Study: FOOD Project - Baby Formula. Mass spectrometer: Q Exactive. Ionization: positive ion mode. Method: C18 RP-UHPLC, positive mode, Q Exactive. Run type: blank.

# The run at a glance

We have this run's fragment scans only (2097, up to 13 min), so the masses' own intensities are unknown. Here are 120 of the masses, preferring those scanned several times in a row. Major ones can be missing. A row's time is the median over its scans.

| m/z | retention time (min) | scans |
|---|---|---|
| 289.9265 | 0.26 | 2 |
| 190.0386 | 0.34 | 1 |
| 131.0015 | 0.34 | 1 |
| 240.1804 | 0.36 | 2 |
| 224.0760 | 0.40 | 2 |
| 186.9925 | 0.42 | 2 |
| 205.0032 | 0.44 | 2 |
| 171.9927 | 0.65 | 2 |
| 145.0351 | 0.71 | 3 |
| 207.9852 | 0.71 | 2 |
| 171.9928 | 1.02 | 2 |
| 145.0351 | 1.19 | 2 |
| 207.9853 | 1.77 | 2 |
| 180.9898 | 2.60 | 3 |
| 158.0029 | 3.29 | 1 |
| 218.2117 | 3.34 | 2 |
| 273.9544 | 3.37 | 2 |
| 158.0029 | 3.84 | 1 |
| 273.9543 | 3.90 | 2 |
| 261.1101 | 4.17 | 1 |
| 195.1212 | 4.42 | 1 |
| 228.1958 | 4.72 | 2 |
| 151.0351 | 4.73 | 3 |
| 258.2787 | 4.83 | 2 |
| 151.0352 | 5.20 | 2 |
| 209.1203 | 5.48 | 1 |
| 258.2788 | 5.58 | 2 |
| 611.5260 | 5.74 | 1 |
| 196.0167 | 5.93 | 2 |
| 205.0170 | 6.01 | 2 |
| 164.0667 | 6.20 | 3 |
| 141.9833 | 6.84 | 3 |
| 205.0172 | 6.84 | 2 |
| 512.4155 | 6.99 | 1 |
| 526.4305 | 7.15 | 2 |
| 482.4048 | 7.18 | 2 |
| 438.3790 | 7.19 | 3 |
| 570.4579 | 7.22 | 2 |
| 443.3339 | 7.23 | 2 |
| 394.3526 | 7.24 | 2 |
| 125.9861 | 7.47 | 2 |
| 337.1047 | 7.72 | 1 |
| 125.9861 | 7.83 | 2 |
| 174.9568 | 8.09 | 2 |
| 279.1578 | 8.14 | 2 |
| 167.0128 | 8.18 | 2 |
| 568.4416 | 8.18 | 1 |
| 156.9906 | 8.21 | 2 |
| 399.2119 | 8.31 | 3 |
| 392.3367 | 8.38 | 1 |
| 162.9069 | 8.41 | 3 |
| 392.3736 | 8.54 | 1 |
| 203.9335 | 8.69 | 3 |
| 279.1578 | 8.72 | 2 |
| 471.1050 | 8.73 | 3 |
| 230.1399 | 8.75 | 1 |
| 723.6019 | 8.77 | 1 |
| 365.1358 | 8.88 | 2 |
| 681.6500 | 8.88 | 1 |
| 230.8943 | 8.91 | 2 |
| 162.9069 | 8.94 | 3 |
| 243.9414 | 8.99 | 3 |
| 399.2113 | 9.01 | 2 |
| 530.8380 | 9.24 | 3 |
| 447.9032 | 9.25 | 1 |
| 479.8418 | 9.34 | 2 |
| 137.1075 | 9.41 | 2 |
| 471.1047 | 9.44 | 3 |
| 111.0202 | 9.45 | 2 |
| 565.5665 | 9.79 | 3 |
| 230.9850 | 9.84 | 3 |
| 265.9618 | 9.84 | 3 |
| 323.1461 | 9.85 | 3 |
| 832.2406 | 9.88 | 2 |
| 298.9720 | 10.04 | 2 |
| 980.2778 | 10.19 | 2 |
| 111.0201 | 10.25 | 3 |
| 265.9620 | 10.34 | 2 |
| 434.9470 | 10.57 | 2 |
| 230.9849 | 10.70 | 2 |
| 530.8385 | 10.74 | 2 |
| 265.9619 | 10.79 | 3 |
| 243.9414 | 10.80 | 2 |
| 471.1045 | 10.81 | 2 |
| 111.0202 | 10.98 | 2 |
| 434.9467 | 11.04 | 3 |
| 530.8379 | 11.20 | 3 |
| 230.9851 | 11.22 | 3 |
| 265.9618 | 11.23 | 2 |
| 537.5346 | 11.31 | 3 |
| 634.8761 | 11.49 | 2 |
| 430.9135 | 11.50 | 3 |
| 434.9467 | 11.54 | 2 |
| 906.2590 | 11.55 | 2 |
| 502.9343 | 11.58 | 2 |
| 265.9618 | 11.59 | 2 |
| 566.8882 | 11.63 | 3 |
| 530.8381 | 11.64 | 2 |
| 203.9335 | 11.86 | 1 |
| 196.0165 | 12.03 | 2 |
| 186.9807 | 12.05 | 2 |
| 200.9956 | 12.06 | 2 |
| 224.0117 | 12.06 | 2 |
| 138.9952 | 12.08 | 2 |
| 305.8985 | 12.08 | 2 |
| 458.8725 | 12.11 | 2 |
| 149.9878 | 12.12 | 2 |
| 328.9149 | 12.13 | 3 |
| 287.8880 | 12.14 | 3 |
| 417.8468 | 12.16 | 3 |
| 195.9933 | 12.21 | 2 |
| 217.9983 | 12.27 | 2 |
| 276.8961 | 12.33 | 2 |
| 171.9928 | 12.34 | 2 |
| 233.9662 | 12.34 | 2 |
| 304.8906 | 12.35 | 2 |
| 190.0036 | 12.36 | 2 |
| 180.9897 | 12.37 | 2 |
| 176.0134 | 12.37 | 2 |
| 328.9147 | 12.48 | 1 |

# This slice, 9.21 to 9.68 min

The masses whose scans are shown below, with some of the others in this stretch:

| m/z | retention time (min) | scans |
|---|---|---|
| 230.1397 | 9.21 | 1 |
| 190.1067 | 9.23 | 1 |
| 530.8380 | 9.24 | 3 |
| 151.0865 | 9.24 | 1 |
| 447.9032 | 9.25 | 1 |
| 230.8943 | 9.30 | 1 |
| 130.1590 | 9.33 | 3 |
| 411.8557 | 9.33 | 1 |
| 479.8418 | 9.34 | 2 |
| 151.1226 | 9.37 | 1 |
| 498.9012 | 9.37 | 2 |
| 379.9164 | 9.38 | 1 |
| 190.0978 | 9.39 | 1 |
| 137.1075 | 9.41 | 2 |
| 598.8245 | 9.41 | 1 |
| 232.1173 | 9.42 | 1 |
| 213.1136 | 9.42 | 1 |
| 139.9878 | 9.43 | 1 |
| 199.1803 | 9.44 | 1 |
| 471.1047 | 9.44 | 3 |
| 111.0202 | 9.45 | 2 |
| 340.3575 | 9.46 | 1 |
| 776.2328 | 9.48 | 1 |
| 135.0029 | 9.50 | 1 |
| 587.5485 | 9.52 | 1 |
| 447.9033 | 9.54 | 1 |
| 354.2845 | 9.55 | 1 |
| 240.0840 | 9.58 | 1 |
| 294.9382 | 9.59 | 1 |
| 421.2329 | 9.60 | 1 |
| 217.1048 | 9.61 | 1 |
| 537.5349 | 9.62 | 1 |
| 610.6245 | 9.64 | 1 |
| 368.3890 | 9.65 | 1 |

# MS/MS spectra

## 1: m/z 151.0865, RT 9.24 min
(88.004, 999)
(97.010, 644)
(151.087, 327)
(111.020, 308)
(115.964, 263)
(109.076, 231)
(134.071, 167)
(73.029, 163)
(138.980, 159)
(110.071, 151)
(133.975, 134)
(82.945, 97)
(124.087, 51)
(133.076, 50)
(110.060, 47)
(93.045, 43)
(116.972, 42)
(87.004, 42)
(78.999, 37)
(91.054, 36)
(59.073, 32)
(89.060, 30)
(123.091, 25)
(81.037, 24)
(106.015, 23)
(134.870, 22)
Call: Tentative composition C8H11N2O+.

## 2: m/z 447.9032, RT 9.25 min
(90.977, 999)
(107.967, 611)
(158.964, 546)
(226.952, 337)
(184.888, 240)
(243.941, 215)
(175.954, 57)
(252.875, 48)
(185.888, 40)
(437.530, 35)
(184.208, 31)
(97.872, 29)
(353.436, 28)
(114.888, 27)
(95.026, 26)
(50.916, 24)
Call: Reads as inorganic or metal-containing ion. (p = 0.80)

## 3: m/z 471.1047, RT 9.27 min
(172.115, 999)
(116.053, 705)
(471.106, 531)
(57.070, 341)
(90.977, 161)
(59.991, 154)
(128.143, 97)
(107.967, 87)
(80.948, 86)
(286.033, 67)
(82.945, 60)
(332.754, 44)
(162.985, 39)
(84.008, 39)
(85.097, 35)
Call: Likely aluminium adduct ion: AlC17H25O12Na+. (p = 0.61)

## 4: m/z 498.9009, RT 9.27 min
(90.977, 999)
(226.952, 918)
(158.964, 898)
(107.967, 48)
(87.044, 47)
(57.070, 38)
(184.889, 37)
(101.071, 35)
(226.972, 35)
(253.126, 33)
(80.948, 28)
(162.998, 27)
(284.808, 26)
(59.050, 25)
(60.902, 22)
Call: Reads as salt cluster ion. (p = 0.96)

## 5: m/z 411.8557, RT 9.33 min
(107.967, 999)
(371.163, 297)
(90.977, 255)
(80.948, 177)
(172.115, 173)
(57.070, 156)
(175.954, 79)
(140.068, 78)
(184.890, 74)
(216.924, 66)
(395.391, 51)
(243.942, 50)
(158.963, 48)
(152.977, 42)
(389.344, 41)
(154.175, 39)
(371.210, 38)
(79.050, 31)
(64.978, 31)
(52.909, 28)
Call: Reads as inorganic or metal-containing ion. (p = 0.80)

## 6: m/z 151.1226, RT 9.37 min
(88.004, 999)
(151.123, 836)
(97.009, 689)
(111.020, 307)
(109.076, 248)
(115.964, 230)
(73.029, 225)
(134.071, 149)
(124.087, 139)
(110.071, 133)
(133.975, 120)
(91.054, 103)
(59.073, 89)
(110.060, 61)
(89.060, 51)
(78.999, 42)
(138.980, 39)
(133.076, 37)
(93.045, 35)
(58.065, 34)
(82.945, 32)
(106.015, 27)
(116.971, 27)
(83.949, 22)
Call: Losses from the precursor: C3H6 to 109.076. No formula scored well. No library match.

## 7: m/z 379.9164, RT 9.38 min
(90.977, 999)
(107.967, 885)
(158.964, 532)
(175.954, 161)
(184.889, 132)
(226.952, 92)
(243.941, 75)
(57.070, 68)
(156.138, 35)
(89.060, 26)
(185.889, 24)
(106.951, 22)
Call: Reads as inorganic or metal-containing ion. (p = 0.80)

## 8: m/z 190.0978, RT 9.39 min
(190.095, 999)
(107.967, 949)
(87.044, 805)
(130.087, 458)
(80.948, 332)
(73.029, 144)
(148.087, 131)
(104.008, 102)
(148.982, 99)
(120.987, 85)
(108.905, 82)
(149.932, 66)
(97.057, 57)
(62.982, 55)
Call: Losses from the precursor: C2H2O to 148.087. No formula scored well. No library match.

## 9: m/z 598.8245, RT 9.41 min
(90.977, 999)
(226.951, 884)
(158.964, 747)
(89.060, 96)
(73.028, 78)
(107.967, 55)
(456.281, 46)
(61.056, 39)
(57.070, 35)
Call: Reads as inorganic or metal-containing ion. (p = 0.80)

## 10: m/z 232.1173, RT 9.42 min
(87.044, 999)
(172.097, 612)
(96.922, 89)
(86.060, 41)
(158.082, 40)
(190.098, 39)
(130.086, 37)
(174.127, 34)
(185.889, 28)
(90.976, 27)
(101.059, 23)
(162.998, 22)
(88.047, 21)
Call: Likely formula C10H17NO5 ([M+H]+, ion C10H18NO5+). (p = 0.97). Likely class: Carboxylic acids and derivatives.
Candidates for C10H17NO5 [M+H]+, with the chance of each: 2-[acetyl(2-acetyloxyethyl)amino]ethyl acetate, CC(=O)OCCN(CCOC(C)=O)C(C)=O, p=46%; not listed, p=54%
Annotated peaks: 86.060 C4H8NO+; 87.044 C4H7O2+; 172.097 C8H14NO3+

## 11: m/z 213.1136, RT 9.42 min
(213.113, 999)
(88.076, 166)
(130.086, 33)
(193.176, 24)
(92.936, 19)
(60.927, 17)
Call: Ranked ion formulas (unconfirmed): C12H13N4+, score 0.09. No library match.

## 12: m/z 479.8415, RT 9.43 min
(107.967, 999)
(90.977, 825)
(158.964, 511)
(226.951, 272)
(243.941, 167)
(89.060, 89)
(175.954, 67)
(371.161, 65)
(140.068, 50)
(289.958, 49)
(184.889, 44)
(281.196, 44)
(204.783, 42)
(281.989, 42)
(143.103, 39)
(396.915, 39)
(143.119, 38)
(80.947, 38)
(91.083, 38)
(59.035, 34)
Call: Reads as inorganic or metal-containing ion. (p = 0.80)

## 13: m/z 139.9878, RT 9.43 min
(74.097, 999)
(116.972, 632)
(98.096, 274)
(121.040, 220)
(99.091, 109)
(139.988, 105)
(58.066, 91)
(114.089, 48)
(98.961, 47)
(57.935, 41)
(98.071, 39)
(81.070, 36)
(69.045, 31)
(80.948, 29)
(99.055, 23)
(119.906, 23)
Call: No formula scored well. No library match.

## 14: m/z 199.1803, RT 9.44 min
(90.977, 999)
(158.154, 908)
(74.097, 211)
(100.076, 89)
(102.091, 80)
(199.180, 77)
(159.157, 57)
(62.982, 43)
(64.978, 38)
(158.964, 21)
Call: Tentative composition C11H23N2O+. (p = 0.89).
Annotated peaks: 74.097 C4H12N+; 100.076 C5H10NO+; 102.091 C5H12NO+; 158.154 C9H20NO+; 199.180 C11H23N2O+ (precursor)

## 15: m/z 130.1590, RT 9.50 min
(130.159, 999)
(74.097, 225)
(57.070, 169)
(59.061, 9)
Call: The ion is C8H20N+. (p = 1.00). Likely class: Organonitrogen compounds.
Annotated peaks: 57.070 C4H9+; 74.097 C4H12N+; 130.159 C8H20N+ (precursor)

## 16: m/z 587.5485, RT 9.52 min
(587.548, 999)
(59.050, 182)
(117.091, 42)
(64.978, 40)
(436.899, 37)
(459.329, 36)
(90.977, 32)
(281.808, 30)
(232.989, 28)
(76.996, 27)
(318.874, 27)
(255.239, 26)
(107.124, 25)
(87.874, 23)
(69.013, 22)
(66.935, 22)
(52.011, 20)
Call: The ion is C36H72N2NaO2+. Another ion of the same compound would help confirm this.

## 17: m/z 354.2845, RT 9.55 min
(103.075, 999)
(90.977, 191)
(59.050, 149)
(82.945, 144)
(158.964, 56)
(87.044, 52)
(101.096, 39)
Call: [M+NH4]+ of C17H36O6; best candidate, uncertain: CCCCOCCOCCOCOCCOCCOCCCC. (p = 0.60).
Candidates for C17H36O6 [M+NH4]+, with the chance of each: CCCCOCCOCCOCOCCOCCOCCCC, p=60%; not listed, p=40%
Annotated peaks: 59.050 C3H7O+; 87.044 C4H7O2+; 103.075 C5H11O2+

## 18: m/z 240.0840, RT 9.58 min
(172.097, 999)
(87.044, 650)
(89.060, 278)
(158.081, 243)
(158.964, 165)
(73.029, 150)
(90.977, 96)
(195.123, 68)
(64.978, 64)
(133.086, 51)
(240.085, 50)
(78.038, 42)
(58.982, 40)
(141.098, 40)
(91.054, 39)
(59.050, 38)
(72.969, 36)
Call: Tentative composition C9H15NNaO5+. Another ion of the same compound would help confirm this. (p = 0.82).
Annotated peaks: 73.029 C3H5O2+; 87.044 C4H7O2+; 89.060 C4H9O2+; 133.086 C6H13O3+; 158.081 C7H12NO3+; 172.097 C8H14NO3+; 240.085 C9H15NNaO5+ (precursor)

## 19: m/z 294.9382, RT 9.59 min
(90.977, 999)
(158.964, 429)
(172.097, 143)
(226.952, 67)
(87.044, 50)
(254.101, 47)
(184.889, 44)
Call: Reads as salt cluster ion. (p = 0.80)

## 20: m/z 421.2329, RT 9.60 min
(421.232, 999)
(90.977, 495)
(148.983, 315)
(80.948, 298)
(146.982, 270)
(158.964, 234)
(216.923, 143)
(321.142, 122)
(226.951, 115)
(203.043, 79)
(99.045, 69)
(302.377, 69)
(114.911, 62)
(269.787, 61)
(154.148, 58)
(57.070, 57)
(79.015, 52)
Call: The ion is C18H39NaO7P+. Some main peaks are unassigned, so the spectrum may be mixed.

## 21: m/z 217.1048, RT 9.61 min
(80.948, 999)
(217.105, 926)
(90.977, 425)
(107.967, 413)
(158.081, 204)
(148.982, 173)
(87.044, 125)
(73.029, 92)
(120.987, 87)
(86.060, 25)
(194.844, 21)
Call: No formula scored well. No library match.

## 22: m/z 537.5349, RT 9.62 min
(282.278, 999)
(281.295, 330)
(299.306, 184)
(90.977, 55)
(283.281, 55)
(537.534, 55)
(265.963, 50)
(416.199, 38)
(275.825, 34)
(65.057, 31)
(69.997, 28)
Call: Tentatively N-[2-(hexadecanoylamino)ethyl]hexadecanamide, CCCCCCCCCCCCCCCC(=O)NCCNC(=O)CCCCCCCCCCCCCCC or a related isomer (C34H68N2O2, [M+H]+). (p = 0.50). Likely class: Fatty Acyls.
Candidates for C34H68N2O2 [M+H]+, with the chance of each: N-[2-(hexadecanoylamino)ethyl]hexadecanamide, CCCCCCCCCCCCCCCC(=O)NCCNC(=O)CCCCCCCCCCCCCCC, p=39%; not listed, p=61%
Annotated peaks: 281.295 C18H37N2+; 282.278 C18H36NO+; 299.306 C18H39N2O+; 537.534 C34H69N2O2+ (precursor)

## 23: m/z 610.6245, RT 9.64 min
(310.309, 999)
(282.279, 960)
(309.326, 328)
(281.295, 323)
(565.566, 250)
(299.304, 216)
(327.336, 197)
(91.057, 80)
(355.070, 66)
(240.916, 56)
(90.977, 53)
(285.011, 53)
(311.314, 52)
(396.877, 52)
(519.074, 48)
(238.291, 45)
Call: Losses from the precursor: C2H7N to 565.566. Ranked ion formulas (unconfirmed): C38H80N3O2+, score 0.57. Top candidate: [M+H]+ of C38H79N3O2. If C38H80N3O2+: assigned product ions: 565.566 C36H73N2O2+, 327.336 C20H43N2O+, 310.309 C20H40NO+, 309.326 C20H41N2+, 299.304 C18H39N2O+, 282.279 C18H36NO+, 281.295 C18H37N2+. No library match.

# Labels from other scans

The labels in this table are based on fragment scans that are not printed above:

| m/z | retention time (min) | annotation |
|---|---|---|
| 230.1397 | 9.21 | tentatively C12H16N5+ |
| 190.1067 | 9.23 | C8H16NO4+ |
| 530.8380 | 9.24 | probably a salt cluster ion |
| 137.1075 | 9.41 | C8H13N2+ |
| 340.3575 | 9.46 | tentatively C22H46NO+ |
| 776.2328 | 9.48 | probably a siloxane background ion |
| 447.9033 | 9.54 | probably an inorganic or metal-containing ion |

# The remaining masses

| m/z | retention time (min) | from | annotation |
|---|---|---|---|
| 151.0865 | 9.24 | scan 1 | tentatively C8H11N2O+ |
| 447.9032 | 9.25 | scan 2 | probably an inorganic or metal-containing ion |
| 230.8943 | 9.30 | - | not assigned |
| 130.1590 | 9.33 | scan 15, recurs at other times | C8H20N+ (perhaps background, or a peak's tail) |
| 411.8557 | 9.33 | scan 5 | probably an inorganic or metal-containing ion |
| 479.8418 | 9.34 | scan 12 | probably an inorganic or metal-containing ion |
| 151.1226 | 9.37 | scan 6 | not assigned |
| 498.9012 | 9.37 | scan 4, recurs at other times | probably a salt cluster ion (perhaps background, or a peak's tail) |
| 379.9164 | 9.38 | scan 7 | probably an inorganic or metal-containing ion |
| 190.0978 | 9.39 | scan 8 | not assigned |
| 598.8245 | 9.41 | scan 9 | probably an inorganic or metal-containing ion |
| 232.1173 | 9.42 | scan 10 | probably C10H17NO5 [M+H]+ |
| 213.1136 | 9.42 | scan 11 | not assigned |
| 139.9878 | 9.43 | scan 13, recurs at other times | not assigned (perhaps background, or a peak's tail) |
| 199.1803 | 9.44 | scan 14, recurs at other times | tentatively C11H23N2O+ (perhaps background, or a peak's tail) |
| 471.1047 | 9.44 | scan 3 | probably an aluminium adduct ion |
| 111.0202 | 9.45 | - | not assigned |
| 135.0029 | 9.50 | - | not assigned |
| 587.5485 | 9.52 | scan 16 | probably C36H72N2NaO2+ |
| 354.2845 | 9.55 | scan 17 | tentatively CCCCOCCOCCOCOCCOCCOCCCC, C17H36O6 [M+NH4]+, usually a lab contaminant |
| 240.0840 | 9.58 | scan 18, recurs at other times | tentatively C9H15NNaO5+ (perhaps background, or a peak's tail) |
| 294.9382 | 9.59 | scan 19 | probably a salt cluster ion |
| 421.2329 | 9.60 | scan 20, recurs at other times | probably C18H39NaO7P+ (the spectrum may be mixed) (perhaps background, or a peak's tail) |
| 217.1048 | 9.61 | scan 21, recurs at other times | not assigned (perhaps background, or a peak's tail) |
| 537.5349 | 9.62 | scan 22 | tentatively N-[2-(hexadecanoylamino)ethyl]hexadecanamide or an isomer, C34H68N2O2 [M+H]+, usually a lab contaminant |
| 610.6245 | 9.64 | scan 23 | not assigned |
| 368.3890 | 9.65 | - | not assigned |